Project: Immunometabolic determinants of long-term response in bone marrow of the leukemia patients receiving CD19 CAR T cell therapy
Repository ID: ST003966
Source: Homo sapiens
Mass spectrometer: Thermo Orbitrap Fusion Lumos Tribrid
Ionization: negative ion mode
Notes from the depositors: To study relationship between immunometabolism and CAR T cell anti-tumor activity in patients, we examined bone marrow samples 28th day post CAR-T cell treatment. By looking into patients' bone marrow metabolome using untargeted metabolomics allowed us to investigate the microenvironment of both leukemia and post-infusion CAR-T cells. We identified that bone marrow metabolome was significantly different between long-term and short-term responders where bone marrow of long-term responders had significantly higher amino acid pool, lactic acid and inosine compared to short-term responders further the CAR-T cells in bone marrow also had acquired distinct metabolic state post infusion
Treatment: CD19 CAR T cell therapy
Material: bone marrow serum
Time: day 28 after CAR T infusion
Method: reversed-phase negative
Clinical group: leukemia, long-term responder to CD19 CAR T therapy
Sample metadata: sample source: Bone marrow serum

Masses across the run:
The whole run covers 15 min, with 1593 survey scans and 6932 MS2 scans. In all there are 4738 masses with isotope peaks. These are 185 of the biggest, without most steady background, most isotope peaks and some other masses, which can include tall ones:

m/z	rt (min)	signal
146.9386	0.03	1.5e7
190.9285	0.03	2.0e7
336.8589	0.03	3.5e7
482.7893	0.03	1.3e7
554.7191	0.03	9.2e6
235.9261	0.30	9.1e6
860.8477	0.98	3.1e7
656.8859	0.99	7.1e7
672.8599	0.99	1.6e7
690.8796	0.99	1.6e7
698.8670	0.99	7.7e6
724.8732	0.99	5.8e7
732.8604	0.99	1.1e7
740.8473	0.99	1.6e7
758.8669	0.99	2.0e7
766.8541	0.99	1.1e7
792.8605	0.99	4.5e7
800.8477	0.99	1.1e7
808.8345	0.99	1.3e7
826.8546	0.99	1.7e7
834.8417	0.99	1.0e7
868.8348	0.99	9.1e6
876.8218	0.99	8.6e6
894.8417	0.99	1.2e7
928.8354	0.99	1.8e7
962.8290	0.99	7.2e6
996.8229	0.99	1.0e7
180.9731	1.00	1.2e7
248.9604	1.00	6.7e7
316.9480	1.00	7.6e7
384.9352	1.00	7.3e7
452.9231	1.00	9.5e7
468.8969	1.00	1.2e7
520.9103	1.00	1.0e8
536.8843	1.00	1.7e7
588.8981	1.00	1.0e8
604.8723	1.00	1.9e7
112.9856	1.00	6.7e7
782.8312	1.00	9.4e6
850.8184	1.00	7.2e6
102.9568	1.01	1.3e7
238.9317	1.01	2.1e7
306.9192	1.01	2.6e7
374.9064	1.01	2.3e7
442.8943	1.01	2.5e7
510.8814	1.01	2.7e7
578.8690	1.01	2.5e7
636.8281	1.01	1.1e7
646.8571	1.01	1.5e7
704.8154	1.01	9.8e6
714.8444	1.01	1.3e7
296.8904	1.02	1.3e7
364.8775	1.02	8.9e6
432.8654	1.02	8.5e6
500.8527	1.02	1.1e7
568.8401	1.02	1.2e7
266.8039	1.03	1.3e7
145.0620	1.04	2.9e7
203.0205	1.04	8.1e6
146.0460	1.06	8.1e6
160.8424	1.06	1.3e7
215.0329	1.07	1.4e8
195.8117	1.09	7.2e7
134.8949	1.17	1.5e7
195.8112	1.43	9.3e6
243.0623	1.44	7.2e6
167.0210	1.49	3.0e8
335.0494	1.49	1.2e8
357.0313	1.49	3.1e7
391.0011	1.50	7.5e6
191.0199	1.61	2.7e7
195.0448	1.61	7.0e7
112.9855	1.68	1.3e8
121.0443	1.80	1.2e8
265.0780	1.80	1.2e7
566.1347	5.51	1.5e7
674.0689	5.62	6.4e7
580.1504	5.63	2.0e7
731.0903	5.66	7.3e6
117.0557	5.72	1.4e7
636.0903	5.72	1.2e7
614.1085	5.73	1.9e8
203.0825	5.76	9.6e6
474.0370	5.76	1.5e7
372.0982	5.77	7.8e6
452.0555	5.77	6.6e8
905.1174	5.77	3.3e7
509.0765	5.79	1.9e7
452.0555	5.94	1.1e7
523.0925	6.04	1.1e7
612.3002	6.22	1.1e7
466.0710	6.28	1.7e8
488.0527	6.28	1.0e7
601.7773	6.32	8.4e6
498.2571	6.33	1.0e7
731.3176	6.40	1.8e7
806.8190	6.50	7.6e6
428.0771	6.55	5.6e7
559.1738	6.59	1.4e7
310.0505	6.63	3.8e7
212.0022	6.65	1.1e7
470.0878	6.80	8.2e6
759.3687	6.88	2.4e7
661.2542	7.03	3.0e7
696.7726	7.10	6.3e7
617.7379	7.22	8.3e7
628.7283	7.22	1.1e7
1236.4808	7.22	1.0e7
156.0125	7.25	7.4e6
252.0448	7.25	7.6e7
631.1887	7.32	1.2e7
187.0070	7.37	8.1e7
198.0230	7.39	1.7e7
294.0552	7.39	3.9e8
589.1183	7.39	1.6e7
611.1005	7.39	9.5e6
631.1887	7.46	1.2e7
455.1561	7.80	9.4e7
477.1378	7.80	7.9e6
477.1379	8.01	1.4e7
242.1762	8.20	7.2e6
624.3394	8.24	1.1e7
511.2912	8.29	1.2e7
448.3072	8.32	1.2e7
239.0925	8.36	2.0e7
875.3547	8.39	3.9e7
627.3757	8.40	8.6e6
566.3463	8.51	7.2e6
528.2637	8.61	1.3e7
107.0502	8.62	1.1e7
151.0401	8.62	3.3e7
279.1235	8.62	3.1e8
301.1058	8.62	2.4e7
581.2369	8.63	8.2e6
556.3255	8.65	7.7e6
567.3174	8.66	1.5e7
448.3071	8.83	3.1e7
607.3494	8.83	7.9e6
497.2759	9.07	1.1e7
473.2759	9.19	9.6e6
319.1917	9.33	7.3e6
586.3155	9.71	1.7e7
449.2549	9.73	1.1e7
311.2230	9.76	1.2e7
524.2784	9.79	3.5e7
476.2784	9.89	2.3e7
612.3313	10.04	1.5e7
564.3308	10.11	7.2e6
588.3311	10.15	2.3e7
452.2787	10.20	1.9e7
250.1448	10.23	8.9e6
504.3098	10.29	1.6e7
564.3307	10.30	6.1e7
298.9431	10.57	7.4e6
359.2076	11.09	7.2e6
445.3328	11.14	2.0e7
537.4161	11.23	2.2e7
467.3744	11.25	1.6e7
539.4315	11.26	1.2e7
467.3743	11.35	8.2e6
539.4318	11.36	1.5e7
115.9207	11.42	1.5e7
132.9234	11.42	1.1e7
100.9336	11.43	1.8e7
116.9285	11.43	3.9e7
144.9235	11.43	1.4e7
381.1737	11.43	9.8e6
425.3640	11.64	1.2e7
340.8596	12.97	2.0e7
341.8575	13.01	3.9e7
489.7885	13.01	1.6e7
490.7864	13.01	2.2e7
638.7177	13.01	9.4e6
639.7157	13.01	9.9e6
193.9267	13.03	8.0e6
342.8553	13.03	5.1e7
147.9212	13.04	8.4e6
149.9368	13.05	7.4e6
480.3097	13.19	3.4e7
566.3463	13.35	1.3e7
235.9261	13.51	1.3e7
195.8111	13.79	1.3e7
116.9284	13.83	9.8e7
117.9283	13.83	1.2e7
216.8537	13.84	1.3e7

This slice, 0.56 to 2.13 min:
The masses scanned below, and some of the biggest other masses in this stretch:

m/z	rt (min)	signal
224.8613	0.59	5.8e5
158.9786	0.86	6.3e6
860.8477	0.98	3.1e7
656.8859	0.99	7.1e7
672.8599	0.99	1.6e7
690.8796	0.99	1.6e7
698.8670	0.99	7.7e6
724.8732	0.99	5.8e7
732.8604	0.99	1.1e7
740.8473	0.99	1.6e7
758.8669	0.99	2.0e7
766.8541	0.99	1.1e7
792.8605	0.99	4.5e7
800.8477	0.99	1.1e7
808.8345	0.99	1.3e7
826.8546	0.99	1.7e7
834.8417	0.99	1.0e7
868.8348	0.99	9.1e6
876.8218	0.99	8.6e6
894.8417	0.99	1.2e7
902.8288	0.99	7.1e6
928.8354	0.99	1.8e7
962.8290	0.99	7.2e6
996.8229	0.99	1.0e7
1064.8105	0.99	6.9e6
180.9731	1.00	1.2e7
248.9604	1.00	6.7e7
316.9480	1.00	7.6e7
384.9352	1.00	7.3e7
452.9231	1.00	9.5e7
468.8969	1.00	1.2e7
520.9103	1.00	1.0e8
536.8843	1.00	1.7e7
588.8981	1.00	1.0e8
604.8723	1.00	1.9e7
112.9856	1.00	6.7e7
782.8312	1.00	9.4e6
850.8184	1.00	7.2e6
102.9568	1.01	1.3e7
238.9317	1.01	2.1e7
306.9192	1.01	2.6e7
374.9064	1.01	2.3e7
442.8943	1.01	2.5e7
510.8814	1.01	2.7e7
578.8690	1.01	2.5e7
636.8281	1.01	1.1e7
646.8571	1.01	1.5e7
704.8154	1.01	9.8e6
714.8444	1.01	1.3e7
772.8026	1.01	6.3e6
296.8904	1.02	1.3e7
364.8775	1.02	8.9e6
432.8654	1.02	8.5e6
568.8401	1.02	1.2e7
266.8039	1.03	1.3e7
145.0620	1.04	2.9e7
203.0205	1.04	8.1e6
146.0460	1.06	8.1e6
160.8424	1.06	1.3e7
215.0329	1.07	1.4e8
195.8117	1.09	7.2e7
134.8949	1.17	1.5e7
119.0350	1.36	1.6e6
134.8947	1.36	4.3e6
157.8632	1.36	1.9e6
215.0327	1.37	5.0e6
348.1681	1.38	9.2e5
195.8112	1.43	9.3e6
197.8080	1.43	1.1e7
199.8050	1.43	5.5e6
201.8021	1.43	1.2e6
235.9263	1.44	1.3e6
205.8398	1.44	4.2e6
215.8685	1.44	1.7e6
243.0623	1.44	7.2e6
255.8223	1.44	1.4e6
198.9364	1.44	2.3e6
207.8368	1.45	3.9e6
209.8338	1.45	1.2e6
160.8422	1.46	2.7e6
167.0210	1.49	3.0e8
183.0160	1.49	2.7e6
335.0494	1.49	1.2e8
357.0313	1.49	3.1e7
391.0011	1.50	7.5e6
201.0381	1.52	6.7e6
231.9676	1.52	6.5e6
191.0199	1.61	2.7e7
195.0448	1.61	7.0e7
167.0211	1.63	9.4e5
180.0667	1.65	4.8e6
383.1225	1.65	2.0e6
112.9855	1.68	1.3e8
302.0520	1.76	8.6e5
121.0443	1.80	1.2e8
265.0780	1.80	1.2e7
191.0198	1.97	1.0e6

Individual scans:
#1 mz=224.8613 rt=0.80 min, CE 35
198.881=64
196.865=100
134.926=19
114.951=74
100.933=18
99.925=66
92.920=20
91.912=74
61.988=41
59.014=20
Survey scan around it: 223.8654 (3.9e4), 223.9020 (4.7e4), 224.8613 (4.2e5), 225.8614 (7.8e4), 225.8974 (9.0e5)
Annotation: Reads as inorganic or metal-containing ion. Estimated probability 0.80.

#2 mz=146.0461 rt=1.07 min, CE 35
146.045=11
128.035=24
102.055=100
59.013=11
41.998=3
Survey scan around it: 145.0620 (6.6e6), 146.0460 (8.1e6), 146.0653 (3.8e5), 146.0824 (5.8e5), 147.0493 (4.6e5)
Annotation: [M-H]-, C5H9NO4, C(N)(CCC(=O)O)C(=O)O, glutamic acid [level 2]

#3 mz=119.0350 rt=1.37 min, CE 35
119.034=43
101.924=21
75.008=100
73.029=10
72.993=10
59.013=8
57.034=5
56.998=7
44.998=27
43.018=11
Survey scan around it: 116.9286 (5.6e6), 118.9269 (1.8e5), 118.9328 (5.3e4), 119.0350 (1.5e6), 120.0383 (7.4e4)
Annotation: Ion formula C4H7O4-; adduct and structure open. Estimated probability 1.00.

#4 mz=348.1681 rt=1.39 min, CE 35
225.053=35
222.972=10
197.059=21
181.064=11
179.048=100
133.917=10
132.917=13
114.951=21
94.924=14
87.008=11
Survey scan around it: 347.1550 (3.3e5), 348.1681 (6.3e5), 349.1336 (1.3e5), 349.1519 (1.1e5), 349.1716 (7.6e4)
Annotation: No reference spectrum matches. Formula: undetermined.

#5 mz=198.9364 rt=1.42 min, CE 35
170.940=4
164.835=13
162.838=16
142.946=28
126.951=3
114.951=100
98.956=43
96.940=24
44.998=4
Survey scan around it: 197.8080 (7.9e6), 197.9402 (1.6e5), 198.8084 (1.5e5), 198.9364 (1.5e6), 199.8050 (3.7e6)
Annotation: Reads as inorganic or metal-containing ion. Estimated probability 0.80.

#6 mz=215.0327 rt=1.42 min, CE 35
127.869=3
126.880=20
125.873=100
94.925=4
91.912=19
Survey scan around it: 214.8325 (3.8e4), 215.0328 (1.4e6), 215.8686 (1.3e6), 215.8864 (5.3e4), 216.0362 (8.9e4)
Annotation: Reads as inorganic or metal-containing ion. Estimated probability 0.80.

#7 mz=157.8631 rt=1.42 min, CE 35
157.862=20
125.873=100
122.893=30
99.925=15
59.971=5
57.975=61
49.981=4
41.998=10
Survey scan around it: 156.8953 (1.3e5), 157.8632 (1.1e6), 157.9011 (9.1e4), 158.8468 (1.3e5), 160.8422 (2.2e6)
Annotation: Reads as inorganic or metal-containing ion. Estimated probability 0.80.

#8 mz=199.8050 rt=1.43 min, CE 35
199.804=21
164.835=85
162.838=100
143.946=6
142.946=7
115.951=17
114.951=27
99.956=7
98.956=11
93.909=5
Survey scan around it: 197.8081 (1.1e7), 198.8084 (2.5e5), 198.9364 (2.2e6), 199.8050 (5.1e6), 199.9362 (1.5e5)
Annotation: Reads as inorganic or metal-containing ion. Estimated probability 0.80.

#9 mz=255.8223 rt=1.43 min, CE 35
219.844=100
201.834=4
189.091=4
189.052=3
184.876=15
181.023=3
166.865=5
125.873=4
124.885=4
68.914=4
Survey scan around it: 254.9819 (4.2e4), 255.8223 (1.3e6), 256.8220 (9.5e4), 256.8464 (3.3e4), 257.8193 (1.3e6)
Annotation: Reads as inorganic or metal-containing ion. Estimated probability 0.80.

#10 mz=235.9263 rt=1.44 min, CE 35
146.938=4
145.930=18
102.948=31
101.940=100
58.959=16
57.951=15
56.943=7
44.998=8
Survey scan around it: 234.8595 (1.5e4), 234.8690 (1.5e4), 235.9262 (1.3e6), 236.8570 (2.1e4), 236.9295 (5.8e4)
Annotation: Reads as inorganic or metal-containing ion. Estimated probability 0.80.

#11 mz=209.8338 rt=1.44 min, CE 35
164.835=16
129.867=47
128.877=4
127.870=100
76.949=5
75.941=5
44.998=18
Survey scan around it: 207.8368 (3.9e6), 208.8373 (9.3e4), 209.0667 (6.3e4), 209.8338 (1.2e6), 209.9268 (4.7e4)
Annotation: Reads as inorganic or metal-containing ion. Estimated probability 0.80.

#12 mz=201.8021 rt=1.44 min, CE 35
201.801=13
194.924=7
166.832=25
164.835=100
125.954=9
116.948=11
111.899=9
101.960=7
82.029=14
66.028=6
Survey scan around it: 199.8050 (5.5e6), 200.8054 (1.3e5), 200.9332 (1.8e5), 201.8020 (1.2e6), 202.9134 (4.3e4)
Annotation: Reads as inorganic or metal-containing ion. Estimated probability 0.80.

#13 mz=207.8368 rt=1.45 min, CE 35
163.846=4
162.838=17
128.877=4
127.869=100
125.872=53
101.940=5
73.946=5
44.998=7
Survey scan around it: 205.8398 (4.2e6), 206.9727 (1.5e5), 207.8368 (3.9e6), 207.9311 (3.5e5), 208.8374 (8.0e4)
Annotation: Reads as inorganic or metal-containing ion. Estimated probability 0.80.

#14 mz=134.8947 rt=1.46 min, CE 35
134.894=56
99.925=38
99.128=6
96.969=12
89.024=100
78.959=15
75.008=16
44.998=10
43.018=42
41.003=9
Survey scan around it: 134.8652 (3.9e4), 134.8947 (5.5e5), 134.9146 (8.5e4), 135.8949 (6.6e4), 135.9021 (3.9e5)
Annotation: Reads as inorganic or metal-containing ion. This scan alone may not settle the call. Estimated probability 0.78.

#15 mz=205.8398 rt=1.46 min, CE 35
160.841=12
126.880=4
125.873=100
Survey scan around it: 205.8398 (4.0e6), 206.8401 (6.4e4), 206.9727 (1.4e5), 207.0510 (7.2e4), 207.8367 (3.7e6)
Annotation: Reads as inorganic or metal-containing ion. Estimated probability 0.80.

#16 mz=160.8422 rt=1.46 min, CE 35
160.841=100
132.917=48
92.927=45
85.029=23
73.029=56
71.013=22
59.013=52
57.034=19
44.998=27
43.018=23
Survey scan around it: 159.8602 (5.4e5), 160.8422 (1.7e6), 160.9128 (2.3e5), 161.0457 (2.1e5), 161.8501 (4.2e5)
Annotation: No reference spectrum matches. Formula: undetermined.

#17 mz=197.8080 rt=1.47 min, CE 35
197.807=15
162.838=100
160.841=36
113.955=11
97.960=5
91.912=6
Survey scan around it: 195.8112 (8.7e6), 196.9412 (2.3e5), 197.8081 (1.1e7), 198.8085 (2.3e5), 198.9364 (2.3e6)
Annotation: Reads as inorganic or metal-containing ion. Estimated probability 0.80.

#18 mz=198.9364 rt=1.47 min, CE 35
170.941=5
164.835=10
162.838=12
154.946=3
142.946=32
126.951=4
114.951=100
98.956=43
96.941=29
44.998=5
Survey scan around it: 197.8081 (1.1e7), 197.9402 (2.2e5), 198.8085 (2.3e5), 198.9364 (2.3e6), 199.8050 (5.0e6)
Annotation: Reads as inorganic or metal-containing ion. Estimated probability 0.80.

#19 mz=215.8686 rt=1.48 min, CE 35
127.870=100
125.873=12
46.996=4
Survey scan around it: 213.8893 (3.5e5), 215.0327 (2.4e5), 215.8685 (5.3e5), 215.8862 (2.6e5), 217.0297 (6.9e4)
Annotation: Reads as inorganic or metal-containing ion. Estimated probability 0.65.

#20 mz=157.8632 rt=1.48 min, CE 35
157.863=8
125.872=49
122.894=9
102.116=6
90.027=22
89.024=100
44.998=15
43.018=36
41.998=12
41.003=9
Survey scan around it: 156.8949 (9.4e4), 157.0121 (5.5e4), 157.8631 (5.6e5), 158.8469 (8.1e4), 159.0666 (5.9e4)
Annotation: Reads as inorganic or metal-containing ion. This scan alone may not settle the call. Estimated probability 0.78.

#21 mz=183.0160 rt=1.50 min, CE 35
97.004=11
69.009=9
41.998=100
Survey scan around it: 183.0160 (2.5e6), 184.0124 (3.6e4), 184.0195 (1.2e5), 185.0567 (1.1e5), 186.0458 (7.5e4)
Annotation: Ion C5H3N4O4-, likely [M-H]- of C5H4N4O4; structure open. Estimated probability 0.99.
Candidates for C5H4N4O4 [M-H]-, with the chance of each:
  1,3,6,8-Tetraazaspiro[4.4]nonane-2,4,7,9-tetrone, O=C1NC(=O)C2(N1)NC(=O)NC2=O (0.24)
  5-Hydroxyisourate, O=C1N=C(O)C2(O)NC(O)=NC2=N1 (0.18)
  O=C1NC(=O)C23NC(=O)NC2(N1)O3 (0.08)
  4-hydroxy-3,9-dihydropurine-2,6,8-trione, O=C1N=C2C(=O)NC(=O)NC2(O)N1 (0.03)
  something else (0.47)

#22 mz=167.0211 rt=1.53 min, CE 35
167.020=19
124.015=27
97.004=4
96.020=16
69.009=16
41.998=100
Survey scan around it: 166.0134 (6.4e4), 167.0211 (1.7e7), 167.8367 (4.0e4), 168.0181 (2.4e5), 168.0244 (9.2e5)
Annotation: Putatively Uric acid (C5H4N4O3, [M-H]-): Oc1nc(O)c2nc(O)[nH]c2n1

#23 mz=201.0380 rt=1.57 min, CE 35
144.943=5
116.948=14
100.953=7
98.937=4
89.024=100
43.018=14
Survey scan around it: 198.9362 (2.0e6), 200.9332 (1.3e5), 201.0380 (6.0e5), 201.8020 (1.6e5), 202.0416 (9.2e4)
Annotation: Ion formula C6H10NaO6-; adduct and structure open. This ion alone may not settle the call. Estimated probability 0.94.

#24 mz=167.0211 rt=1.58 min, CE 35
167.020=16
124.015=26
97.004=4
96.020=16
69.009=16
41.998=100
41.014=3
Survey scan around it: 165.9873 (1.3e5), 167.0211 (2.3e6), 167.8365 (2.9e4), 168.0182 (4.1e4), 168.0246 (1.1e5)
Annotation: C5H4N4O3, seen as [M-H]-. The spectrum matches Uric acid, Oc1nc(O)c2nc(O)[nH]c2n1 (MSI level 2).

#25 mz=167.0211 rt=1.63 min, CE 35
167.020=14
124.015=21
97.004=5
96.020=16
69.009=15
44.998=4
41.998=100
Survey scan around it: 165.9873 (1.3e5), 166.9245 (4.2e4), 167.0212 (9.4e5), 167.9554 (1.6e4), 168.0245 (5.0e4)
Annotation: Level 2: Uric acid | C5H4N4O3 | [M-H]- | Oc1nc(O)c2nc(O)[nH]c2n1

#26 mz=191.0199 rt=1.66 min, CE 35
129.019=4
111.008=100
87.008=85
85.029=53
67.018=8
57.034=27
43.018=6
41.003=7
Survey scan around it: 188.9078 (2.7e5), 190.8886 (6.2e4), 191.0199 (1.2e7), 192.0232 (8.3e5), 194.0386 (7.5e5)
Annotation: [M-H]- of Citric acid (C6H8O7); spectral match. O=C(O)CC(O)(CC(=O)O)C(=O)O

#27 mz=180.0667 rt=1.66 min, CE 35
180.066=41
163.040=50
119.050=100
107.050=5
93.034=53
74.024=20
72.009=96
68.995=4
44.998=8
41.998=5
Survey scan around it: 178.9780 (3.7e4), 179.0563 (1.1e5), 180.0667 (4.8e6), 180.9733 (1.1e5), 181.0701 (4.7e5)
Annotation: C9H11NO3, seen as [M-H]-. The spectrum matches Tyrosine, NC(Cc1ccc(O)cc1)C(=O)O (MSI level 2).

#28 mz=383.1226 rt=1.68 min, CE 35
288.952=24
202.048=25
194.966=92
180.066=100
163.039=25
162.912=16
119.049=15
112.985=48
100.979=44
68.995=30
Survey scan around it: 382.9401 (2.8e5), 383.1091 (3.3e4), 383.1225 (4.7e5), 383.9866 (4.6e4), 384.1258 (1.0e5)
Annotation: Appears at about the same time as scan 27, and together they fit one molecule, C9H11NO3, as [M-H]- there and [2M+Na-2H]- here. From this scan alone: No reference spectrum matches. Formula: undetermined.

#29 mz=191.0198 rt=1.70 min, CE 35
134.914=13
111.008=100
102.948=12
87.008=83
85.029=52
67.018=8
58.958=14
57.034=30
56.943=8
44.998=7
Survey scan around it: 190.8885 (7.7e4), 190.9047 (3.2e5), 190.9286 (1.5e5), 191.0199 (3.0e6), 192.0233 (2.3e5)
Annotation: Neutral formula C6H8O7 ([M-H]-); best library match Citric acid, SMILES O=C(O)CC(O)(CC(=O)O)C(=O)O.

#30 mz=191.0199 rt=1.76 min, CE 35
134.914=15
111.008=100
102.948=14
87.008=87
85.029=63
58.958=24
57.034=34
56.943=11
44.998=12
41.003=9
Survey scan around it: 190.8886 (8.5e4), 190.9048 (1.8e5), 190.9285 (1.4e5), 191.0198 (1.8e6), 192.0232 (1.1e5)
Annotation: Level 2: Citric acid | C6H8O7 | [M-H]- | O=C(O)CC(O)(CC(=O)O)C(=O)O

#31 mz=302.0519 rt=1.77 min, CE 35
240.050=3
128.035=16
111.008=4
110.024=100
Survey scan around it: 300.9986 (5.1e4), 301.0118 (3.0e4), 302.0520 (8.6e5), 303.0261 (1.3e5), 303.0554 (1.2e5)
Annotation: Ion C11H12NO9-, likely [M-H]- of C11H13NO9; structure open. Estimated probability 0.98.
Candidates for C11H13NO9 [M-H]-, with the chance of each:
  O=C(O)CCC(C(=O)O)N1C(=O)CC(O)(CC(=O)O)C1=O (0.12)
  O=C(O)C=C(CC(=O)NC(CCC(=O)O)C(=O)O)C(=O)O (in silico) (0.11)
  something else (0.77)

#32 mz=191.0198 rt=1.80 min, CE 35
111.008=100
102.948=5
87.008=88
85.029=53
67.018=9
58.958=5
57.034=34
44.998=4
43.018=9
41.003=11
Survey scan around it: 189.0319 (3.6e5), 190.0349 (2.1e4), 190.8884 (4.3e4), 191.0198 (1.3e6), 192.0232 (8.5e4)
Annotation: Level 2: Citric acid | C6H8O7 | [M-H]- | O=C(O)CC(O)(CC(=O)O)C(=O)O

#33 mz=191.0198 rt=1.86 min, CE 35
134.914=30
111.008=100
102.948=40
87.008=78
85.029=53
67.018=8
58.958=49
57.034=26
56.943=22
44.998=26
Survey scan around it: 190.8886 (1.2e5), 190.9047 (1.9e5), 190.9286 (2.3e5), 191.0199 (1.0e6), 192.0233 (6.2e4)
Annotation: [M-H]- of C6H8O7. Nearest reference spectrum Citric acid, O=C(O)CC(O)(CC(=O)O)C(=O)O; the fit is partial, so an isomer is as likely.

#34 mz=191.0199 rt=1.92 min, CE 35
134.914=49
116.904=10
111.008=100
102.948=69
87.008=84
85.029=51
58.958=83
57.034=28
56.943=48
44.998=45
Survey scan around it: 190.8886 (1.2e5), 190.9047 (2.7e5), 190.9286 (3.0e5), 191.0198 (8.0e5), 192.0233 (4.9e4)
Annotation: Citric acid, O=C(O)CC(O)(CC(=O)O)C(=O)O; C6H8O7, [M-H]-. No standard was run. Estimated probability 0.92. Likely class: Carboxylic acids and derivatives.
Candidates for C6H8O7 [M-H]-, with the chance of each:
  Citric acid, O=C(O)CC(O)(CC(=O)O)C(=O)O (0.92)
  something else (0.08)

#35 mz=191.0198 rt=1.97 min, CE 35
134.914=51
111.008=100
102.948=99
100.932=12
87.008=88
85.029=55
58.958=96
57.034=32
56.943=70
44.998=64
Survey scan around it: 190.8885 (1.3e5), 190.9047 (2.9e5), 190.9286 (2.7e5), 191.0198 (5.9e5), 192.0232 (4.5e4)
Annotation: Citric acid, O=C(O)CC(O)(CC(=O)O)C(=O)O; C6H8O7, [M-H]-. No standard was run. Estimated probability 0.91.
Candidates for C6H8O7 [M-H]-, with the chance of each:
  Citric acid, O=C(O)CC(O)(CC(=O)O)C(=O)O (0.91)
  something else (0.09)

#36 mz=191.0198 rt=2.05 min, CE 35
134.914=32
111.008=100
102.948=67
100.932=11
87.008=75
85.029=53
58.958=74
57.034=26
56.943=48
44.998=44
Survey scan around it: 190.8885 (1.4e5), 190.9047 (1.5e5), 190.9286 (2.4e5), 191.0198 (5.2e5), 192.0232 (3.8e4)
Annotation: Citric acid, O=C(O)CC(O)(CC(=O)O)C(=O)O; C6H8O7, [M-H]-. No standard was run. Estimated probability 0.92.
Candidates for C6H8O7 [M-H]-, with the chance of each:
  Citric acid, O=C(O)CC(O)(CC(=O)O)C(=O)O (0.92)
  something else (0.08)

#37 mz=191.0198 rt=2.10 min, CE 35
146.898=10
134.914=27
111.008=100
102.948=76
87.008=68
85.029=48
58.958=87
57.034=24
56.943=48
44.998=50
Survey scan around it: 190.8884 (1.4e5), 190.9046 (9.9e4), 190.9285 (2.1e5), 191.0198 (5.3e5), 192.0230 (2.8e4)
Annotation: Citric acid, O=C(O)CC(O)(CC(=O)O)C(=O)O; C6H8O7, [M-H]-. No standard was run. Estimated probability 0.92. Likely class: Carboxylic acids and derivatives.
Candidates for C6H8O7 [M-H]-, with the chance of each:
  Citric acid, O=C(O)CC(O)(CC(=O)O)C(=O)O (0.92)
  something else (0.08)

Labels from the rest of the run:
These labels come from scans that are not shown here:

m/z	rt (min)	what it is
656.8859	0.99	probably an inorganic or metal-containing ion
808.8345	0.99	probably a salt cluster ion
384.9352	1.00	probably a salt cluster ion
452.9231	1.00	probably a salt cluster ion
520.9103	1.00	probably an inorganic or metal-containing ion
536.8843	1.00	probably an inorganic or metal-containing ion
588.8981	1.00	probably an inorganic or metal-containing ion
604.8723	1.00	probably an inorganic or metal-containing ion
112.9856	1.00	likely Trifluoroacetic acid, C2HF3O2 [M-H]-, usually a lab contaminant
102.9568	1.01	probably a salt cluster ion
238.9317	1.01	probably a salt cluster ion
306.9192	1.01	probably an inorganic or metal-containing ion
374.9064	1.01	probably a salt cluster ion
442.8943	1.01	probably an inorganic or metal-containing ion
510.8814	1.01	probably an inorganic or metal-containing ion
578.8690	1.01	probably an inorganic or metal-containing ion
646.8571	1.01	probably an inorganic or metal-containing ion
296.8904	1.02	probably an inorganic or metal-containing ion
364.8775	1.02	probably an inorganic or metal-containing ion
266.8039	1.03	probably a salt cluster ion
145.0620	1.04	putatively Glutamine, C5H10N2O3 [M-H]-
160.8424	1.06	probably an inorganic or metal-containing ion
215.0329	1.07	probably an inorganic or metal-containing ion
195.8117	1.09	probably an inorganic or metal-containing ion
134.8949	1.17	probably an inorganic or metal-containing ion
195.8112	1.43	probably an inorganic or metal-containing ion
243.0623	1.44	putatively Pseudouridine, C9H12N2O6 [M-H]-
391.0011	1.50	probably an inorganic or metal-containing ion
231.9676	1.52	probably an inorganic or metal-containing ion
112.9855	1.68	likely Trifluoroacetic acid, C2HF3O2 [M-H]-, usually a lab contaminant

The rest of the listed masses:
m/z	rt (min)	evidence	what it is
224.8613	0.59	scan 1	probably an inorganic or metal-containing ion
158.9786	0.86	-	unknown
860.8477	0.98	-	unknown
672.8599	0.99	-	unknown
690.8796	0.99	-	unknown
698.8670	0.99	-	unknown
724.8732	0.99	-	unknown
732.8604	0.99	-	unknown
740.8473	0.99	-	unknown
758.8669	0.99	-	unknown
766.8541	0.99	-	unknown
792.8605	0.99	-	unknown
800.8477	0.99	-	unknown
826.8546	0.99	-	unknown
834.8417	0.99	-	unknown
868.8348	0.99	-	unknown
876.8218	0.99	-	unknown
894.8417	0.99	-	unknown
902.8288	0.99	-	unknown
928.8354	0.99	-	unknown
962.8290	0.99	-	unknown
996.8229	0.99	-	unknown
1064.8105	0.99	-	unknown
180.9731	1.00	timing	probably [M-H+HCOONa]- of the molecule that gives 112.9856 (likely Trifluoroacetic acid), usually a lab contaminant
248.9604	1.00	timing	probably [2M+Na-2H]- of the molecule that gives 112.9856 (likely Trifluoroacetic acid), usually a lab contaminant
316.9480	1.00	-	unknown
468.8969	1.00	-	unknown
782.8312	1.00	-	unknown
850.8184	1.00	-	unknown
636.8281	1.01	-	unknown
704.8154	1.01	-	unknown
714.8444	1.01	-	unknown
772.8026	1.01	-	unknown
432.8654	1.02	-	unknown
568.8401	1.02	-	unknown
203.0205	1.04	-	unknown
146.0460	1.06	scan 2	putatively glutamic acid, C5H9NO4 [M-H]-
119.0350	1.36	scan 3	C4H7O4-
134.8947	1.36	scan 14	probably an inorganic or metal-containing ion
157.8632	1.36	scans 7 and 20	probably an inorganic or metal-containing ion
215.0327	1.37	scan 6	probably an inorganic or metal-containing ion
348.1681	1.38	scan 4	unknown
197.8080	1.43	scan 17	probably an inorganic or metal-containing ion
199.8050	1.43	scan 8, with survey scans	probably an isotope peak of 197.8080
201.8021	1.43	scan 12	probably an inorganic or metal-containing ion
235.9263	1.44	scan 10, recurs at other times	probably an inorganic or metal-containing ion (perhaps background, or a peak's tail)
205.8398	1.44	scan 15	probably an inorganic or metal-containing ion
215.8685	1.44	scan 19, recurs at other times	probably an inorganic or metal-containing ion (perhaps background, or a peak's tail)
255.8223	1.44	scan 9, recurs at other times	probably an inorganic or metal-containing ion (perhaps background, or a peak's tail)
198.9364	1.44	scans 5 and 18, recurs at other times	probably an inorganic or metal-containing ion (perhaps background, or a peak's tail)
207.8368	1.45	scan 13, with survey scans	probably an isotope peak of 205.8398
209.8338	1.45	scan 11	probably an inorganic or metal-containing ion
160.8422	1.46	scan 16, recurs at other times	unknown (perhaps background, or a peak's tail)
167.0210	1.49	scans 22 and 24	putatively Uric acid, C5H4N4O3 [M-H]-
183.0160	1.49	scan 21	probably C5H4N4O4 [M-H]-
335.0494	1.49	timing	probably [2M-H]- of the molecule that gives 167.0210 (putatively Uric acid)
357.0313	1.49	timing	probably [2M+Na-2H]- of the molecule that gives 167.0210 (putatively Uric acid)
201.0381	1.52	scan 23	probably C6H10NaO6-
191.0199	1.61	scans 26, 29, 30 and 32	putatively Citric acid, C6H8O7 [M-H]-
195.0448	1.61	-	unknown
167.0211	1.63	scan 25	putatively Uric acid, C5H4N4O3 [M-H]-
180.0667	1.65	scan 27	putatively Tyrosine, C9H11NO3 [M-H]-
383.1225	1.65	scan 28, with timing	probably [2M+Na-2H]- of the molecule that gives 180.0667 (putatively Tyrosine)
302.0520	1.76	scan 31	probably C11H13NO9 [M-H]-
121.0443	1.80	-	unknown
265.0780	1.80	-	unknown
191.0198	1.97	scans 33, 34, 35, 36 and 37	Citric acid, C6H8O7 [M-H]-

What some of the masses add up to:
- At 1.00 min, 3 masses probably come from one molecule, likely Trifluoroacetic acid (C2HF3O2), usually a lab contaminant: 112.9856 [M-H]-, 180.9731 [M-H+HCOONa]- and 248.9604 [2M+Na-2H]-.
- At 1.49 min, 3 masses probably come from one molecule, putatively Uric acid (C5H4N4O3): 167.0210 [M-H]-, 335.0494 [2M-H]- and 357.0313 [2M+Na-2H]-.
- At 1.65 min, 2 masses probably come from one molecule, putatively Tyrosine (C9H11NO3): 180.0667 [M-H]- and 383.1225 [2M+Na-2H]-.